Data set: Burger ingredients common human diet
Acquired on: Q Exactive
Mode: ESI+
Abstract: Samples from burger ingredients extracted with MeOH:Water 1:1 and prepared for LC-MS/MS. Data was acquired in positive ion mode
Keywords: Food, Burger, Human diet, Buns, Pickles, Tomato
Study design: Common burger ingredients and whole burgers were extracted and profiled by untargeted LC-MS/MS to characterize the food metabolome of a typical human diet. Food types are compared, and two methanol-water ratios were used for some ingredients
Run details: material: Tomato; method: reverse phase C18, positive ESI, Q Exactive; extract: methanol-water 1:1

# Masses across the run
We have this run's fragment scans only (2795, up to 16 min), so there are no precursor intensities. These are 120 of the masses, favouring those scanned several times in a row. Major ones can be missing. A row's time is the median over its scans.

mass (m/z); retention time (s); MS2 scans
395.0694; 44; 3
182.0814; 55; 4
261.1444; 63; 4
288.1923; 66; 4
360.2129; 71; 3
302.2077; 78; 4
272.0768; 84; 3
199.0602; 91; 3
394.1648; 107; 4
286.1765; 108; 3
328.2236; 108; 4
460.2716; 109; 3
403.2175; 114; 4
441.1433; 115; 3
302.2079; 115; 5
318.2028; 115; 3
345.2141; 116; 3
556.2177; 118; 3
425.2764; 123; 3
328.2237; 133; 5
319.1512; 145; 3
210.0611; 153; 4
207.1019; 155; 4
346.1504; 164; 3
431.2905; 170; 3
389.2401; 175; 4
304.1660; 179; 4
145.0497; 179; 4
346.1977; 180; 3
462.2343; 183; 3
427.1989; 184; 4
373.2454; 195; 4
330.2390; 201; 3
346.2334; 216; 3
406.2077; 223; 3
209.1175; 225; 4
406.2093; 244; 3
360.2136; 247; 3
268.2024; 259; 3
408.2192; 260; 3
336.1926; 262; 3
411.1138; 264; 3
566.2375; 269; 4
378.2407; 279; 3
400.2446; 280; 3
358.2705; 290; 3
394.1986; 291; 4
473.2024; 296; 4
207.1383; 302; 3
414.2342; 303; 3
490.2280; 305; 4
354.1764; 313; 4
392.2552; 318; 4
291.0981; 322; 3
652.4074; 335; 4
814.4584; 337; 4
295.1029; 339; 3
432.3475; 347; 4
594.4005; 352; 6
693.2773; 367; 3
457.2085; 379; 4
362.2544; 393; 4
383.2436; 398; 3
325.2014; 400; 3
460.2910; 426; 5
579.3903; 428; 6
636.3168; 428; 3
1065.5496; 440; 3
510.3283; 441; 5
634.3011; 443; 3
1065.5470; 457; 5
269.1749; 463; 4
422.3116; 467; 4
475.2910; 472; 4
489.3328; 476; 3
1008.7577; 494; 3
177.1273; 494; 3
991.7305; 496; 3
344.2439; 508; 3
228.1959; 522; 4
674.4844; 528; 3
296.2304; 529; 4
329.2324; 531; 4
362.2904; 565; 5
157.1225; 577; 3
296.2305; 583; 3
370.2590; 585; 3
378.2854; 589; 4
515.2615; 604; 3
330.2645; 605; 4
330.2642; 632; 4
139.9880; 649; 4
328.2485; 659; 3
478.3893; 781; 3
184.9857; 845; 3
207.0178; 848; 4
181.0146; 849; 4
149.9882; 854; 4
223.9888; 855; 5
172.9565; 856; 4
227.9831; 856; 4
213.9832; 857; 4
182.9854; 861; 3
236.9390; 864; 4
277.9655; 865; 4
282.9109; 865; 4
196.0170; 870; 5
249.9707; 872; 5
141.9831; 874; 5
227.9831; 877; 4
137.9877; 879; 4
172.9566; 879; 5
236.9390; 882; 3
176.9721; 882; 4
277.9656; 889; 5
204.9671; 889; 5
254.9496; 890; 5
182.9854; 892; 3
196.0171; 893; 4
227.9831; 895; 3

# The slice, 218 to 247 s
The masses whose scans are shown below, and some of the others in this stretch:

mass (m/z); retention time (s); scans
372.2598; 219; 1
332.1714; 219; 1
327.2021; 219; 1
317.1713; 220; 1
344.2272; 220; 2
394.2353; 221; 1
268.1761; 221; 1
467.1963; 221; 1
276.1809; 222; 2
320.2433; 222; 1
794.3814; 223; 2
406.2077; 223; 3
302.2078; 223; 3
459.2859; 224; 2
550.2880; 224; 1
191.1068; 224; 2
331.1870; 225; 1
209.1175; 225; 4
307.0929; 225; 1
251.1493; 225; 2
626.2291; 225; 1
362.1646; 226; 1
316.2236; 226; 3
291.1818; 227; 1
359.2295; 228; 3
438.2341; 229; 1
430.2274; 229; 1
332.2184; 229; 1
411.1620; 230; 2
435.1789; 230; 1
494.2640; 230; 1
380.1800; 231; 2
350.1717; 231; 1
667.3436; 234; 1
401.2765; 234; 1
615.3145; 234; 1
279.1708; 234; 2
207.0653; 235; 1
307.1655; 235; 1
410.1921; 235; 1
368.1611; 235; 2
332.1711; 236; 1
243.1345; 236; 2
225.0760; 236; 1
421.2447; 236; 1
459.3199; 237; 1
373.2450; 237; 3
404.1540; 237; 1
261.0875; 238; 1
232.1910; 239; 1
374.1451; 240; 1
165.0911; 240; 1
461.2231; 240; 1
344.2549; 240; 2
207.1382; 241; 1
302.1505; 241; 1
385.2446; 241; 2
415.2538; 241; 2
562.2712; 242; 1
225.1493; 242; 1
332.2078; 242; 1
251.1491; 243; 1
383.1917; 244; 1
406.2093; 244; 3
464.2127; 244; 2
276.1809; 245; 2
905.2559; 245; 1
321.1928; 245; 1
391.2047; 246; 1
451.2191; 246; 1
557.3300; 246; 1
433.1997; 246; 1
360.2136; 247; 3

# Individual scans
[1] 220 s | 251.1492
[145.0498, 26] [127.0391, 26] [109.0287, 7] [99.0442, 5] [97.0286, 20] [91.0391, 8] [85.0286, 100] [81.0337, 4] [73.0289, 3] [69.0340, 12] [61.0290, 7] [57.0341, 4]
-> C11H23O6+; most likely C11H22O6 as [M+H]+. No structure assigned. (p = 0.99).
Fragment ions:
  61.0290 C2H5O2+ loss of C9H18O4
  69.0340 C4H5O+
  85.0286 C4H5O2+
  91.0391 C3H7O3+ loss of C8H16O3
  97.0286 C5H5O2+
  99.0442 C5H7O2+
  109.0287 C6H5O2+
  127.0391 C6H7O3+

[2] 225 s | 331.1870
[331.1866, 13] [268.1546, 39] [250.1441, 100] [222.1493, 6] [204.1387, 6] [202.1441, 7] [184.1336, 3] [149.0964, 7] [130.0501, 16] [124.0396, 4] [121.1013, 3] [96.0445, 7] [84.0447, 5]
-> C15H27N2O6+; most likely C15H26N2O6 as [M+H]+. No structure assigned. (p = 0.86).
Fragment ions:
  84.0447 C4H6NO+
  96.0445 C5H6NO+
  124.0396 C6H6NO2+
  130.0501 C5H8NO3+
  149.0964 C10H13O+ loss of C5H14N2O5
  202.1441 C10H20NO3+ loss of C5H7NO3
  204.1387 C13H18NO+
  222.1493 C13H20NO2+ loss of C2H7NO4
  250.1441 C14H20NO3+
  268.1546 C14H22NO4+ loss of CH5NO2
  331.1866 precursor

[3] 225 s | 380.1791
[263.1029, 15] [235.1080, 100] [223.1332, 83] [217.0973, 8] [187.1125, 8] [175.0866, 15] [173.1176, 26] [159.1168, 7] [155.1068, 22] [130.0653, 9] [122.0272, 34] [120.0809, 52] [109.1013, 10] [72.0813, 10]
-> Small ions: 173.1176 C9H17O3+, 159.1168 C12H15+, 155.1068 C9H15O2+, 130.0653 C9H8N+, 120.0809 C8H10N+, 109.1013 C8H13+, 72.0813 C4H10N+. Commonly read as 120.0809 (phenylalanine immonium), though other structures fit. No confident formula. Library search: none.

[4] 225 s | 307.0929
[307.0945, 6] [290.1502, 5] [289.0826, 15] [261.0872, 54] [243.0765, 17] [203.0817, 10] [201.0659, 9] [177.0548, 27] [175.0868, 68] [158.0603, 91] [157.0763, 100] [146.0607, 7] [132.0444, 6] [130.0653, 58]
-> C14H15N2O6+; most likely C14H14N2O6 as [M+H]+. No structure assigned. (p = 0.97).
Fragment ions:
  130.0653 C9H8N+ loss of C5H7NO6
  132.0444 C8H6NO+ loss of C6H9NO5
  146.0607 C9H8NO+ loss of C5H7NO5
  157.0763 C10H9N2+ loss of C4H6O6
  158.0603 C10H8NO+ loss of C4H7NO5
  175.0868 C10H11N2O+ loss of C4H4O5
  177.0548 C10H9O3+ loss of C4H6N2O3
  201.0659 C11H9N2O2+ loss of C3H6O4
  203.0817 C11H11N2O2+ loss of C3H4O4
  243.0765 C13H11N2O3+ loss of CH2O2 + H2O
  261.0872 C13H13N2O4+ loss of CH2O2
  289.0826 C14H13N2O5+ loss of H2O
  307.0945 precursor

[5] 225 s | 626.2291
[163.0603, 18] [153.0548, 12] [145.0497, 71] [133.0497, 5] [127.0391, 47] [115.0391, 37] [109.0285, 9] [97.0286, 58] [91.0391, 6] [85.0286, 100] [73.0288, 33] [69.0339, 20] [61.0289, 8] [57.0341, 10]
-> Ion formula C25H40NO17+; adduct and structure open. (p = 0.99).
Fragment ions:
  57.0341 C3H5O+
  61.0289 C2H5O2+
  69.0339 C4H5O+
  73.0288 C3H5O2+
  85.0286 C4H5O2+
  91.0391 C3H7O3+
  97.0286 C5H5O2+
  109.0285 C6H5O2+
  115.0391 C5H7O3+
  127.0391 C6H7O3+
  133.0497 C5H9O4+
  145.0497 C6H9O4+
  153.0548 C8H9O3+
  163.0603 C6H11O5+

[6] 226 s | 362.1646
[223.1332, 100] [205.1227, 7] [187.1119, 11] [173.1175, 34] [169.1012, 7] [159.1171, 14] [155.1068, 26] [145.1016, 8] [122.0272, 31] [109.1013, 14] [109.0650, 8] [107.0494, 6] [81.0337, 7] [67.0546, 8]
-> Tentative composition C16H28NO6S+. (p = 0.52).
Fragment ions:
  67.0546 C5H7+
  81.0337 C5H5O+
  107.0494 C7H7O+
  109.0650 C7H9O+
  109.1013 C8H13+
  122.0272 C3H8NO2S+
  145.1016 C11H13+
  155.1068 C9H15O2+
  159.1171 C12H15+
  169.1012 C13H13+
  173.1175 C9H17O3+ loss of C7H11NO3S
  187.1119 C13H15O+
  205.1227 C13H17O2+
  223.1332 C13H19O3+ loss of C3H9NO3S

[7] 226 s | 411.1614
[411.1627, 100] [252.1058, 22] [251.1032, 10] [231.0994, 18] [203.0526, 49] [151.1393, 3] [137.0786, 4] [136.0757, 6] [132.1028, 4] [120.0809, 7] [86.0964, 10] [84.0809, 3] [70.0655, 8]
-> Small ions: 136.0757 C8H10NO+, 120.0809 C8H10N+, 86.0964 C5H12N+, 84.0809 C5H10N+, 70.0655 C4H8N+. Commonly read as 86.0964 (leucine or isoleucine immonium), 70.0655 (proline immonium), though other structures fit. No confident formula. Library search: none.

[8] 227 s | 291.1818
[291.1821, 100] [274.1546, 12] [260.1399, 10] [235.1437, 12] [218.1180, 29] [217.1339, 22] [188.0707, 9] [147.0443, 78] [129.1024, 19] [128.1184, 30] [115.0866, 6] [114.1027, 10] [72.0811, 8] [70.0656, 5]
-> C15H23N4O2+; most likely C15H22N4O2 as [M+H]+. No structure assigned. (p = 0.95).
Ranked candidates for C15H22N4O2 [M+H]+:
  CNC(=N)NCCCCNC(=O)C=Cc1ccc(O)cc1 (in silico): 0.16
  N=C(N)NCCCCCNC(=O)C=Cc1ccc(O)cc1 (in silico): 0.03
  other: 0.81
Fragment ions:
  70.0656 C4H8N+
  72.0811 C4H10N+
  114.1027 C5H12N3+ loss of C10H11NO2
  115.0866 C5H11N2O+ loss of C10H12N2O
  128.1184 C6H14N3+ loss of C9H9NO2
  129.1024 C6H13N2O+ loss of C9H10N2O
  147.0443 C9H7O2+ loss of C6H16N4
  188.0707 C11H10NO2+ loss of C4H13N3
  217.1339 C13H17N2O+ loss of C2H6N2O
  218.1180 C13H16NO2+ loss of C2H7N3
  235.1437 C13H19N2O2+ loss of C2H4N2
  260.1399 C14H18N3O2+ loss of CH5N
  274.1546 C15H20N3O2+ loss of NH3
  291.1821 precursor

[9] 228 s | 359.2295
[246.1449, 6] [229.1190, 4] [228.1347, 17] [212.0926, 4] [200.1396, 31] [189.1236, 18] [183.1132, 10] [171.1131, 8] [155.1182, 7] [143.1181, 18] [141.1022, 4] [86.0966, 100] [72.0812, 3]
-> Tentatively Leu-Asn-Ile, CCC(C)C(NC(=O)C(CC(N)=O)NC(=O)C(N)CC(C)C)C(=O)O or a related isomer (C16H30N4O5, [M+H]+). (p = 0.52).
Ranked candidates for C16H30N4O5 [M+H]+:
  Leu-Asn-Ile, CCC(C)C(NC(=O)C(CC(N)=O)NC(=O)C(N)CC(C)C)C(=O)O: 0.17
  Ile-Asn-Ile, CCC(C)C(N)C(=O)NC(CC(N)=O)C(=O)NC(C(=O)O)C(C)CC: 0.12
  Ile-Asn-Leu, CCC(C)C(N)C(=O)NC(CC(N)=O)C(=O)NC(CC(C)C)C(=O)O: 0.07
  Leu-Asn-Leu, CC(C)CC(N)C(=O)NC(CC(N)=O)C(=O)NC(CC(C)C)C(=O)O: 0.06
  other: 0.58
Fragment ions:
  86.0966 C5H12N+
  141.1022 C7H13N2O+
  143.1181 C7H15N2O+
  155.1182 C8H15N2O+
  171.1131 C8H15N2O2+ loss of C8H16N2O3
  183.1132 C9H15N2O2+ loss of C7H16N2O3
  189.1236 C8H17N2O3+ loss of C8H14N2O2
  200.1396 C9H18N3O2+ loss of C7H13NO3
  228.1347 C10H18N3O3+ loss of C6H13NO2
  246.1449 C10H20N3O4+ loss of C6H11NO

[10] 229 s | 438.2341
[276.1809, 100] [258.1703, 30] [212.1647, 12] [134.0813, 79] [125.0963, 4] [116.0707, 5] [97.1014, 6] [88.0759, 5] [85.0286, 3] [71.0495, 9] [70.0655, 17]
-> Tentative composition C19H36NO10+. (p = 0.66).
Fragment ions:
  70.0655 C4H8N+
  71.0495 C4H7O+
  88.0759 C4H10NO+
  97.1014 C7H13+
  116.0707 C5H10NO2+
  125.0963 C8H13O+
  134.0813 C5H12NO3+
  212.1647 C12H22NO2+
  258.1703 C13H24NO4+ loss of C6H12O6
  276.1809 C13H26NO5+ loss of C6H10O5

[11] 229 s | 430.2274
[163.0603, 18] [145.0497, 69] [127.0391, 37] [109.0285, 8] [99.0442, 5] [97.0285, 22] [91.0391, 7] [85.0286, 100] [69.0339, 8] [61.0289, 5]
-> C17H36NO11+; most likely C17H32O11 as [M+NH4]+. No structure assigned. (p = 0.93).
Ranked candidates for C17H32O11 [M+NH4]+:
  CCCCCOC1OC(CO)C(OC2OC(CO)C(O)C(O)C2O)C(O)C1O: 0.07
  CCCC(C)OC1OC(COC2OC(CO)C(O)C(O)C2O)C(O)C(O)C1O: 0.04
  Isopentyl gentiobioside, CC(C)CCOC1OC(COC2OC(CO)C(O)C(O)C2O)C(O)C(O)C1O: 0.03
  other: 0.86
Fragment ions:
  61.0289 C2H5O2+
  69.0339 C4H5O+
  85.0286 C4H5O2+
  91.0391 C3H7O3+
  97.0285 C5H5O2+
  99.0442 C5H7O2+
  109.0285 C6H5O2+
  127.0391 C6H7O3+
  145.0497 C6H9O4+
  163.0603 C6H11O5+

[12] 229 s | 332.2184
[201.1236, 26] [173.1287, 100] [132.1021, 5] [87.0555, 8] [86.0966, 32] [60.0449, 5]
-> C15H30N3O5+; most likely C15H29N3O5 as [M+H]+. No structure assigned. (p = 1.00).
Ranked candidates for C15H29N3O5 [M+H]+:
  Ser-Ile-Ile, CCC(C)C(NC(=O)C(NC(=O)C(N)CO)C(C)CC)C(=O)O: 0.16
  Ser-Ile-Leu, CCC(C)C(NC(=O)C(N)CO)C(=O)NC(CC(C)C)C(=O)O: 0.10
  Ser-Leu-Leu, CC(C)CC(NC(=O)C(CC(C)C)NC(=O)C(N)CO)C(=O)O: 0.04
  Ser-Leu-Ile, CCC(C)C(NC(=O)C(CC(C)C)NC(=O)C(N)CO)C(=O)O: 0.04
  other: 0.66
Fragment ions:
  60.0449 C2H6NO+
  86.0966 C5H12N+
  87.0555 C3H7N2O+
  132.1021 C6H14NO2+
  173.1287 C8H17N2O2+ loss of C7H13NO3
  201.1236 C9H17N2O3+ loss of C6H13NO2

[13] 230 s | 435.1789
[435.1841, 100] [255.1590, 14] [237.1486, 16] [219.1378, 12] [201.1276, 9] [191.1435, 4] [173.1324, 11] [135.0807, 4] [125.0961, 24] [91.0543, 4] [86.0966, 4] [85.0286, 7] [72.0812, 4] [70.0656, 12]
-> Small ions: 173.1324 C13H17+, 135.0807 C9H11O+, 125.0961 C8H13O+, 91.0543 C7H7+, 86.0966 C5H12N+, 85.0286 C4H5O2+, 72.0812 C4H10N+, 70.0656 C4H8N+. Commonly read as 91.0543 (benzyl or tropylium), 70.0656 (proline immonium), though other structures fit. No confident formula. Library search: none.

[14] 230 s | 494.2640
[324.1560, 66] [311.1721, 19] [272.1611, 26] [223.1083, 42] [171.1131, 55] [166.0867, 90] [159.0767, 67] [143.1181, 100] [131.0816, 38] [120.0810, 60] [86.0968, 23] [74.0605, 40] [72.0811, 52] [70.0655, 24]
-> C23H36N5O7+; most likely C23H35N5O7 as [M+H]+. No structure assigned. (p = 0.97).
Fragment ions:
  70.0655 C4H8N+
  72.0811 C4H10N+
  74.0605 C3H8NO+
  86.0968 C5H12N+
  120.0810 C8H10N+
  131.0816 C5H11N2O2+
  143.1181 C7H15N2O+
  159.0767 C6H11N2O3+
  166.0867 C9H12NO2+
  171.1131 C8H15N2O2+
  223.1083 C11H15N2O3+
  272.1611 C12H22N3O4+
  311.1721 C14H23N4O4+ loss of C9H13NO3
  324.1560 C15H22N3O5+ loss of C8H14N2O2

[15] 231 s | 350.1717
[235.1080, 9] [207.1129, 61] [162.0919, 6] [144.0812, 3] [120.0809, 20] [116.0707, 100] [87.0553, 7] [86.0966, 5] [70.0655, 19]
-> [M+H]+ of C17H23N3O5; probably Ser-Phe-Pro, NC(CO)C(=O)NC(Cc1ccccc1)C(=O)N1CCCC1C(=O)O or a near isomer. (p = 0.74). Class: Carboxylic acids and derivatives.
Fragment ions:
  70.0655 C4H8N+
  86.0966 C5H12N+
  87.0553 C3H7N2O+
  116.0707 C5H10NO2+
  120.0809 C8H10N+
  162.0919 C10H12NO+ loss of C7H12N2O4
  207.1129 C11H15N2O2+ loss of C6H9NO3
  235.1080 C12H15N2O3+ loss of C5H9NO2

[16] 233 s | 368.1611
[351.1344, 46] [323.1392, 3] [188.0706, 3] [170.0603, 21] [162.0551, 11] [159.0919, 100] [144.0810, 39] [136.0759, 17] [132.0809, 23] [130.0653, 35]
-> [M+H]+ of C20H21N3O4; probably Tryptophyltyrosine, NC(Cc1c[nH]c2ccccc12)C(=O)NC(Cc1ccc(O)cc1)C(=O)O or a near isomer. (p = 0.72). Class: Carboxylic acids and derivatives.
Fragment ions:
  130.0653 C9H8N+
  132.0809 C9H10N+
  136.0759 C8H10NO+
  144.0810 C10H10N+
  159.0919 C10H11N2+
  162.0551 C9H8NO2+
  170.0603 C11H8NO+ loss of C9H14N2O3
  351.1344 C20H19N2O4+ loss of NH3

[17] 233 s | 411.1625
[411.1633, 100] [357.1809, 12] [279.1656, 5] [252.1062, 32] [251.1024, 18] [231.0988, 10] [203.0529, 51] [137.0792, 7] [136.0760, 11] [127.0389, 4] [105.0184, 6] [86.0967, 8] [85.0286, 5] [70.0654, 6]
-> Mass differences fit C6H12O6 to 231.0988. Small ions: 136.0760 C8H10NO+, 127.0389 C6H7O3+, 105.0184 C3H5O4+, 86.0967 C5H12N+, 85.0286 C4H5O2+, 70.0654 C4H8N+. Commonly read as 136.0760 (tyrosine immonium), 86.0967 (leucine or isoleucine immonium), though other structures fit. No confident formula. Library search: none.

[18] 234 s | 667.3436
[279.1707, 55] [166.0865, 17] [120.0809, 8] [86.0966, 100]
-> Small ions: 120.0809 C8H10N+, 86.0966 C5H12N+. Commonly read as 86.0966 (leucine or isoleucine immonium), though other structures fit. Formula candidates: C33H51N2O12+, score 0.18. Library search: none.

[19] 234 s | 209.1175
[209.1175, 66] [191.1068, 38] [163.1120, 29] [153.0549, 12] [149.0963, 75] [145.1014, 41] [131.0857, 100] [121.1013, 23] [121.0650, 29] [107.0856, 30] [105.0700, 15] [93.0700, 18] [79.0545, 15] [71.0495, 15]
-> Tentatively 12-hydroxyjasmonic acid, O=C(O)CC1CCC(=O)C1CC=CCCO or a related isomer (C12H18O4, [M+H-H2O]+). (p = 0.65).
Ranked candidates for C12H18O4 [M+H-H2O]+:
  12-hydroxyjasmonic acid, O=C(O)CC1CCC(=O)C1CC=CCCO: 0.23
  4'-hydroxyjasmonic acid, CC(O)C=CCC1C(=O)CCC1CC(=O)O: 0.06
  other: 0.71
Fragment ions:
  71.0495 C4H7O+ loss of C8H10O2
  79.0545 C6H7+ loss of C6H10O3
  93.0700 C7H9+ loss of C5H8O3
  105.0700 C8H9+ loss of C4H8O3
  107.0856 C8H11+ loss of C4H6O3
  121.0650 C8H9O+ loss of C4H8O2
  121.1013 C9H13+ loss of C3H4O3
  131.0857 C10H11+ loss of C2H6O3
  145.1014 C11H13+ loss of CH2O2 + H2O
  149.0963 C10H13O+ loss of C2H4O2
  153.0549 C8H9O3+ loss of C4H8
  163.1120 C11H15O+ loss of CH2O2
  191.1068 C12H15O2+ loss of H2O
  209.1175 precursor

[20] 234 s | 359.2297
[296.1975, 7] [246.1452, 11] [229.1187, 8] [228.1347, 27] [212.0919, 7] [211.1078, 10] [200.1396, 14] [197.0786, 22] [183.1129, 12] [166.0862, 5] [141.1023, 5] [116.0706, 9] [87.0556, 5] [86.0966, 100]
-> Tentatively Leu-Asn-Ile, CCC(C)C(NC(=O)C(CC(N)=O)NC(=O)C(N)CC(C)C)C(=O)O or a related isomer (C16H30N4O5, [M+H]+). (p = 0.51).
Ranked candidates for C16H30N4O5 [M+H]+:
  Leu-Asn-Ile, CCC(C)C(NC(=O)C(CC(N)=O)NC(=O)C(N)CC(C)C)C(=O)O: 0.17
  Ile-Asn-Ile, CCC(C)C(N)C(=O)NC(CC(N)=O)C(=O)NC(C(=O)O)C(C)CC: 0.12
  Ile-Asn-Leu, CCC(C)C(N)C(=O)NC(CC(N)=O)C(=O)NC(CC(C)C)C(=O)O: 0.07
  Leu-Asn-Leu, CC(C)CC(N)C(=O)NC(CC(N)=O)C(=O)NC(CC(C)C)C(=O)O: 0.06
  other: 0.58
Fragment ions:
  86.0966 C5H12N+
  87.0556 C3H7N2O+
  116.0706 C5H10NO2+
  141.1023 C7H13N2O+
  166.0862 C9H12NO2+ loss of C7H19N3O3
  183.1129 C9H15N2O2+ loss of C7H16N2O3
  200.1396 C9H18N3O2+ loss of C7H13NO3
  211.1078 C10H15N2O3+ loss of C6H16N2O2
  212.0919 C10H14NO4+ loss of C6H17N3O
  228.1347 C10H18N3O3+ loss of C6H13NO2
  229.1187 C10H17N2O4+ loss of C6H14N2O
  246.1452 C10H20N3O4+ loss of C6H11NO
  296.1975 C15H26N3O3+ loss of CH5NO2

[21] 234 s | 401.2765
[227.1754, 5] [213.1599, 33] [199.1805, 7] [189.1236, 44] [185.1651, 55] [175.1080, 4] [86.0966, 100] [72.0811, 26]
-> C19H37N4O5+; most likely C19H36N4O5 as [M+H]+. No structure assigned. (p = 0.99).
Fragment ions:
  72.0811 C4H10N+
  86.0966 C5H12N+
  175.1080 C7H15N2O3+
  185.1651 C10H21N2O+
  189.1236 C8H17N2O3+
  199.1805 C11H23N2O+
  213.1599 C11H21N2O2+ loss of C8H16N2O3
  227.1754 C12H23N2O2+ loss of C7H14N2O3

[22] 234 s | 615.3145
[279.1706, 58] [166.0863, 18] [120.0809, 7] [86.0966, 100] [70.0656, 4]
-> Tentative composition C30H43N6O8+. Another ion of the same compound would help confirm this. (p = 0.63).
Fragment ions:
  70.0656 C4H8N+
  86.0966 C5H12N+
  120.0809 C8H10N+
  166.0863 C9H12NO2+
  279.1706 C15H23N2O3+

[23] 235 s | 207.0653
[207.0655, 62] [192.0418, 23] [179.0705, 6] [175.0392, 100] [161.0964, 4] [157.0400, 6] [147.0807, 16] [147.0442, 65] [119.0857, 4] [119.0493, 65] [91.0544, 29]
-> Ion formula C11H11O4+; adduct and structure open. (p = 1.00).
Fragment ions:
  91.0544 C7H7+ loss of C4H4O4
  119.0493 C8H7O+ loss of C3H4O3
  119.0857 C9H11+ loss of C2O4
  147.0442 C9H7O2+ loss of C2H4O2
  175.0392 C10H7O3+ loss of CH4O
  179.0705 C10H11O3+ loss of CO
  192.0418 C10H8O4+•
  207.0655 precursor

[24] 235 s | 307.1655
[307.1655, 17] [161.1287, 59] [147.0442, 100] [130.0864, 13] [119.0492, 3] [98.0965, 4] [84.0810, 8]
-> C16H23N2O4+; most likely C16H22N2O4 as [M+H]+. No structure assigned. (p = 0.99).
Fragment ions:
  84.0810 C5H10N+
  130.0864 C6H12NO2+ loss of C10H11NO2
  147.0442 C9H7O2+ loss of C7H16N2O2
  161.1287 C7H17N2O2+ loss of C9H6O2
  307.1655 precursor

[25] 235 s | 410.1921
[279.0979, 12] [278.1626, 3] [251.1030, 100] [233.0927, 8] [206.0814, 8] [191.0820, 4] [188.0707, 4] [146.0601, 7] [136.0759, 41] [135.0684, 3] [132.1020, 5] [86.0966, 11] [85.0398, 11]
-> C19H28N3O7+; most likely C19H27N3O7 as [M+H]+. No structure assigned. (p = 1.00).
Ranked candidates for C19H27N3O7 [M+H]+:
  Asp-Tyr-Leu, CC(C)CC(NC(=O)C(Cc1ccc(O)cc1)NC(=O)C(N)CC(=O)O)C(=O)O: 0.27
  Asp-Tyr-Ile, CCC(C)C(NC(=O)C(Cc1ccc(O)cc1)NC(=O)C(N)CC(=O)O)C(=O)O: 0.17
  other: 0.56
Fragment ions:
  85.0398 C3H5N2O+
  86.0966 C5H12N+
  132.1020 C6H14NO2+
  136.0759 C8H10NO+
  146.0601 C9H8NO+
  188.0707 C11H10NO2+
  191.0820 C10H11N2O2+
  206.0814 C11H12NO3+
  233.0927 C12H13N2O3+ loss of C7H15NO4
  251.1030 C12H15N2O4+ loss of C7H13NO3
  279.0979 C13H15N2O5+ loss of C6H13NO2

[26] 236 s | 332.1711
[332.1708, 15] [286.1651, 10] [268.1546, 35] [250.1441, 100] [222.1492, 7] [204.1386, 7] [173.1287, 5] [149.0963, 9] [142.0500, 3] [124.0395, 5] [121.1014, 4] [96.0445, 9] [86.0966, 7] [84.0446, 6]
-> Ion formula C15H26NO7+; adduct and structure open. (p = 0.98).
Fragment ions:
  84.0446 C4H6NO+
  86.0966 C5H12N+
  96.0445 C5H6NO+
  124.0395 C6H6NO2+
  149.0963 C10H13O+ loss of C5H13NO6
  204.1386 C13H18NO+
  222.1492 C13H20NO2+ loss of C2H6O5
  250.1441 C14H20NO3+
  268.1546 C14H22NO4+ loss of CH2O2 + H2O
  286.1651 C14H24NO5+ loss of CH2O2
  332.1708 precursor

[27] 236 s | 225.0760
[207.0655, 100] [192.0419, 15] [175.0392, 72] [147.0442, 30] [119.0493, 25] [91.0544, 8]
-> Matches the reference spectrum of Sinapic acid. Formula C11H12O5, ion [M+H]+, structure COc1cc(C=CC(=O)O)cc(OC)c1O.
Fragment ions:
  91.0544 C7H7+ benzyl/tropylium
  119.0493 C8H7O+ loss of C3H6O4
  147.0442 C9H7O2+ coumaroyl acylium
  175.0392 C10H7O3+
  192.0419 C10H8O4+•
  207.0655 C11H11O4+ loss of H2O

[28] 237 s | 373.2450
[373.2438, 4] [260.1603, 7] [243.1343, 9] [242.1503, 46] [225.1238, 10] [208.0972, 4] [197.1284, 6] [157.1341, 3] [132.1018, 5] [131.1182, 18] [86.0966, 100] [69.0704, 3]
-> Tentatively Gln-Leu-Ile, CCC(C)C(NC(=O)C(CC(C)C)NC(=O)C(N)CCC(N)=O)C(=O)O or a related isomer (C17H32N4O5, [M+H]+). (p = 0.51).
Fragment ions:
  86.0966 C5H12N+
  131.1182 C6H15N2O+
  132.1018 C6H14NO2+
  197.1284 C10H17N2O2+ loss of C7H16N2O3
  225.1238 C11H17N2O3+ loss of C6H16N2O2
  242.1503 C11H20N3O3+ loss of C6H13NO2
  243.1343 C11H19N2O4+ loss of C6H14N2O
  260.1603 C11H22N3O4+ loss of C6H11NO
  373.2438 precursor

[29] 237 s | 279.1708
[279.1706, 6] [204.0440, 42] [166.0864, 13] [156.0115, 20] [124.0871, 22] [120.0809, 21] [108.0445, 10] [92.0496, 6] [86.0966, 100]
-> Tentatively H-Ile-Phe, CCC(C)C(N)C(=O)NC(Cc1ccccc1)C(=O)O or a related isomer (C15H22N2O3, [M+H]+). (p = 0.57).
Ranked candidates for C15H22N2O3 [M+H]+:
  H-Ile-Phe, CCC(C)C(N)C(=O)NC(Cc1ccccc1)C(=O)O: 0.27
  H-Leu-Phe-OH, CC(C)CC(N)C(=O)NC(Cc1ccccc1)C(=O)O: 0.07
  other: 0.66
Fragment ions:
  86.0966 C5H12N+ loss of C10H11NO3
  92.0496 C6H6N+ loss of C9H17NO3
  108.0445 C6H6NO+ loss of C9H17NO2
  120.0809 C8H10N+ loss of C7H13NO3
  166.0864 C9H12NO2+ loss of C6H11NO
  279.1706 precursor

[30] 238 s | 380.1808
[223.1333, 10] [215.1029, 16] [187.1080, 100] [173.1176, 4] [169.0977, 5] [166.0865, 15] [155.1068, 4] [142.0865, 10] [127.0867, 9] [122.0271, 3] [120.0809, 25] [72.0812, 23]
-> Tentatively Asp-Val-Phe, CC(C)C(NC(=O)C(N)CC(=O)O)C(=O)NC(Cc1ccccc1)C(=O)O or a related isomer (C18H25N3O6, [M+H]+). (p = 0.70).
Fragment ions:
  72.0812 C4H10N+
  120.0809 C8H10N+
  127.0867 C6H11N2O+
  142.0865 C7H12NO2+
  166.0865 C9H12NO2+
  169.0977 C8H13N2O2+
  187.1080 C8H15N2O3+ loss of C10H11NO3
  215.1029 C9H15N2O4+ loss of C9H11NO2
  223.1333 C13H19O3+ loss of C5H7N3O3

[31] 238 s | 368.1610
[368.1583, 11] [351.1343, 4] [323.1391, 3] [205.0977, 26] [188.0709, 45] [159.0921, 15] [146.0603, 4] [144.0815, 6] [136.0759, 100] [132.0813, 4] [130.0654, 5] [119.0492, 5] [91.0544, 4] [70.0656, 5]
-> [M+H]+ of C20H21N3O4; probably YW dipeptide, NC(Cc1ccc(O)cc1)C(=O)NC(Cc1c[nH]c2ccccc12)C(=O)O or a near isomer. (p = 0.74). Class: Carboxylic acids and derivatives.
Fragment ions:
  70.0656 C4H8N+
  91.0544 C7H7+
  119.0492 C8H7O+
  130.0654 C9H8N+
  136.0759 C8H10NO+
  144.0815 C10H10N+
  146.0603 C9H8NO+
  159.0921 C10H11N2+
  188.0709 C11H10NO2+ loss of C9H12N2O2
  205.0977 C11H13N2O2+ loss of C9H9NO2
  351.1343 C20H19N2O4+ loss of NH3
  368.1583 precursor

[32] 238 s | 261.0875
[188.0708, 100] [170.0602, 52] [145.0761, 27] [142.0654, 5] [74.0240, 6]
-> Likely O=C(O)C1Cc2c([nH]c3ccccc23)C(C(=O)O)N1 (C13H12N2O4, [M+H]+). (p = 0.73).
Ranked candidates for C13H12N2O4 [M+H]+:
  O=C(O)C1Cc2c([nH]c3ccccc23)C(C(=O)O)N1: 0.73
  other: 0.27
Fragment ions:
  74.0240 C2H4NO2+ loss of C11H9NO2
  142.0654 C10H8N+ loss of C3H5NO4
  145.0761 C9H9N2+ loss of C4H4O4
  170.0602 C11H8NO+ loss of C2H5NO3
  188.0708 C11H10NO2+ loss of C2H3NO2

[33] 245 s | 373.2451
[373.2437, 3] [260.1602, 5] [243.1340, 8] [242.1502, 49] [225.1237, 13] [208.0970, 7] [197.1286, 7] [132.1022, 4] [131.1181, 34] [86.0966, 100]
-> Tentatively Gln-Leu-Ile, CCC(C)C(NC(=O)C(CC(C)C)NC(=O)C(N)CCC(N)=O)C(=O)O or a related isomer (C17H32N4O5, [M+H]+). (p = 0.51).
Fragment ions:
  86.0966 C5H12N+
  131.1181 C6H15N2O+
  132.1022 C6H14NO2+
  197.1286 C10H17N2O2+ loss of C7H16N2O3
  225.1237 C11H17N2O3+ loss of C6H16N2O2
  242.1502 C11H20N3O3+ loss of C6H13NO2
  243.1340 C11H19N2O4+ loss of C6H14N2O
  260.1602 C11H22N3O4+ loss of C6H11NO
  373.2437 precursor

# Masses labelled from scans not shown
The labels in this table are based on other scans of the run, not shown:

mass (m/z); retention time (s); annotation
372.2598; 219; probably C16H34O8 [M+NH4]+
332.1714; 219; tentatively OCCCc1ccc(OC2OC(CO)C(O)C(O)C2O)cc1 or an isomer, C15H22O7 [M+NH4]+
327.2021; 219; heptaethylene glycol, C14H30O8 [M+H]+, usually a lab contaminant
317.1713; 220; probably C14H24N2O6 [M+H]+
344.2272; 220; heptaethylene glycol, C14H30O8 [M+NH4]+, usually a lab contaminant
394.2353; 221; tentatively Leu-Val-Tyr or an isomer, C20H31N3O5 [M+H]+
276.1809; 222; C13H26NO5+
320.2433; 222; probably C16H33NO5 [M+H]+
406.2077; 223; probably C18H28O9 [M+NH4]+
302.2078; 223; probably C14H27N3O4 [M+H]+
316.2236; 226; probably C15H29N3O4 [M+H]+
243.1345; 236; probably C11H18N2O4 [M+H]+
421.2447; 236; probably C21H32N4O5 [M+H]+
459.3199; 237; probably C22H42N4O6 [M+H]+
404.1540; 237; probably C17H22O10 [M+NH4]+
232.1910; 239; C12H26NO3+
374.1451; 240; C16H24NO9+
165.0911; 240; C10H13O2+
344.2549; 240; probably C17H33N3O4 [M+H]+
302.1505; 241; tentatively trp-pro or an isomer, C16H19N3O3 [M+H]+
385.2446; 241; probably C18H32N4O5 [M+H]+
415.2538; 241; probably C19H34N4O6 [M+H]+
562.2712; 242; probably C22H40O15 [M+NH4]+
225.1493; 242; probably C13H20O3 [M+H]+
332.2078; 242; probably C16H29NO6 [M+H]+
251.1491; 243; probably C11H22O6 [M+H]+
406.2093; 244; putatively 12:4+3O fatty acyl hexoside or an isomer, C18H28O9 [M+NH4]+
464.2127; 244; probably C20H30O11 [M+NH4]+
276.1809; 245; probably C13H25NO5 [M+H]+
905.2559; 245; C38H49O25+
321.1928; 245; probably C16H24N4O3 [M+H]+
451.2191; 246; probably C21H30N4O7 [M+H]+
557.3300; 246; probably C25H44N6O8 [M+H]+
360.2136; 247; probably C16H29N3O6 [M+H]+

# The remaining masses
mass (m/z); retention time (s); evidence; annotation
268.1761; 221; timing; probably [M+NH4]+ of the molecule that gives 251.1493 (C11H22O6)
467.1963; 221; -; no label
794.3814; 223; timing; probably [2M+NH4]+ of the molecule that gives 406.2077 (C18H28O9)
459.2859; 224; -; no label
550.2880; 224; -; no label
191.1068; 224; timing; probably [M+H-2H2O]+ of the molecule that gives 209.1175 (tentatively 12-hydroxyjasmonic acid or an isomer)
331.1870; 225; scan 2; probably C15H26N2O6 [M+H]+
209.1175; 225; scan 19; tentatively 12-hydroxyjasmonic acid or an isomer, C12H18O4 [M+H-H2O]+
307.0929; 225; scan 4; probably C14H14N2O6 [M+H]+
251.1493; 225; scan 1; probably C11H22O6 [M+H]+
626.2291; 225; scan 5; C25H40NO17+
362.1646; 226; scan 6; tentatively C16H28NO6S+
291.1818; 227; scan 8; probably C15H22N4O2 [M+H]+
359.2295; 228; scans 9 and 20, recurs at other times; tentatively Leu-Asn-Ile or an isomer, C16H30N4O5 [M+H]+ (perhaps background, or a peak's tail)
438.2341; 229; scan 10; tentatively C19H36NO10+
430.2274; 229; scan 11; probably C17H32O11 [M+NH4]+
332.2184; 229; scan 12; probably C15H29N3O5 [M+H]+
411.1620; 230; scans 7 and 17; no label
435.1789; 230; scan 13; no label
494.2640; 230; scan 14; probably C23H35N5O7 [M+H]+
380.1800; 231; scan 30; tentatively Asp-Val-Phe or an isomer, C18H25N3O6 [M+H]+
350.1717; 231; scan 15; likely Ser-Phe-Pro or an isomer, C17H23N3O5 [M+H]+
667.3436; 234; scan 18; no label
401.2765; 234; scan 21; probably C19H36N4O5 [M+H]+
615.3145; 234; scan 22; tentatively C30H43N6O8+
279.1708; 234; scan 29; tentatively H-Ile-Phe or an isomer, C15H22N2O3 [M+H]+
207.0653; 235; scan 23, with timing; probably [M+H-H2O]+ of the molecule that gives 225.0760 (putatively Sinapic acid)
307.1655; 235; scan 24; probably C16H22N2O4 [M+H]+
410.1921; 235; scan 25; probably C19H27N3O7 [M+H]+
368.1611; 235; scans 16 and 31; likely Tryptophyltyrosine or an isomer, C20H21N3O4 [M+H]+
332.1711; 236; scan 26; C15H26NO7+
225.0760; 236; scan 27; putatively Sinapic acid, C11H12O5 [M+H]+
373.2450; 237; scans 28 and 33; tentatively Gln-Leu-Ile or an isomer, C17H32N4O5 [M+H]+
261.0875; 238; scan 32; likely O=C(O)C1Cc2c([nH]c3ccccc23)C(C(=O)O)N1, C13H12N2O4 [M+H]+
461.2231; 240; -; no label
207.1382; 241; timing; probably [M+H-H2O]+ of the molecule that gives 225.1493 (C13H20O3)
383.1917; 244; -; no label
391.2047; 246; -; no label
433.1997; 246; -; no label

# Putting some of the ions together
- At 223 s, 2 masses probably come from one molecule, C18H28O9: 406.2077 [M+NH4]+ and 794.3814 [2M+NH4]+.
- At 225 s, 2 masses probably come from one molecule, tentatively 12-hydroxyjasmonic acid or an isomer (C12H18O4): 209.1175 [M+H-H2O]+ and 191.1068 [M+H-2H2O]+.
- At 225 s, 2 masses probably come from one molecule, C11H22O6: 251.1493 [M+H]+ and 268.1761 [M+NH4]+.
- At 236 s, 2 masses probably come from one molecule, putatively Sinapic acid (C11H12O5): 225.0760 [M+H]+ and 207.0653 [M+H-H2O]+.
- At 242 s, 2 masses probably come from one molecule, C13H20O3: 225.1493 [M+H]+ and 207.1382 [M+H-H2O]+.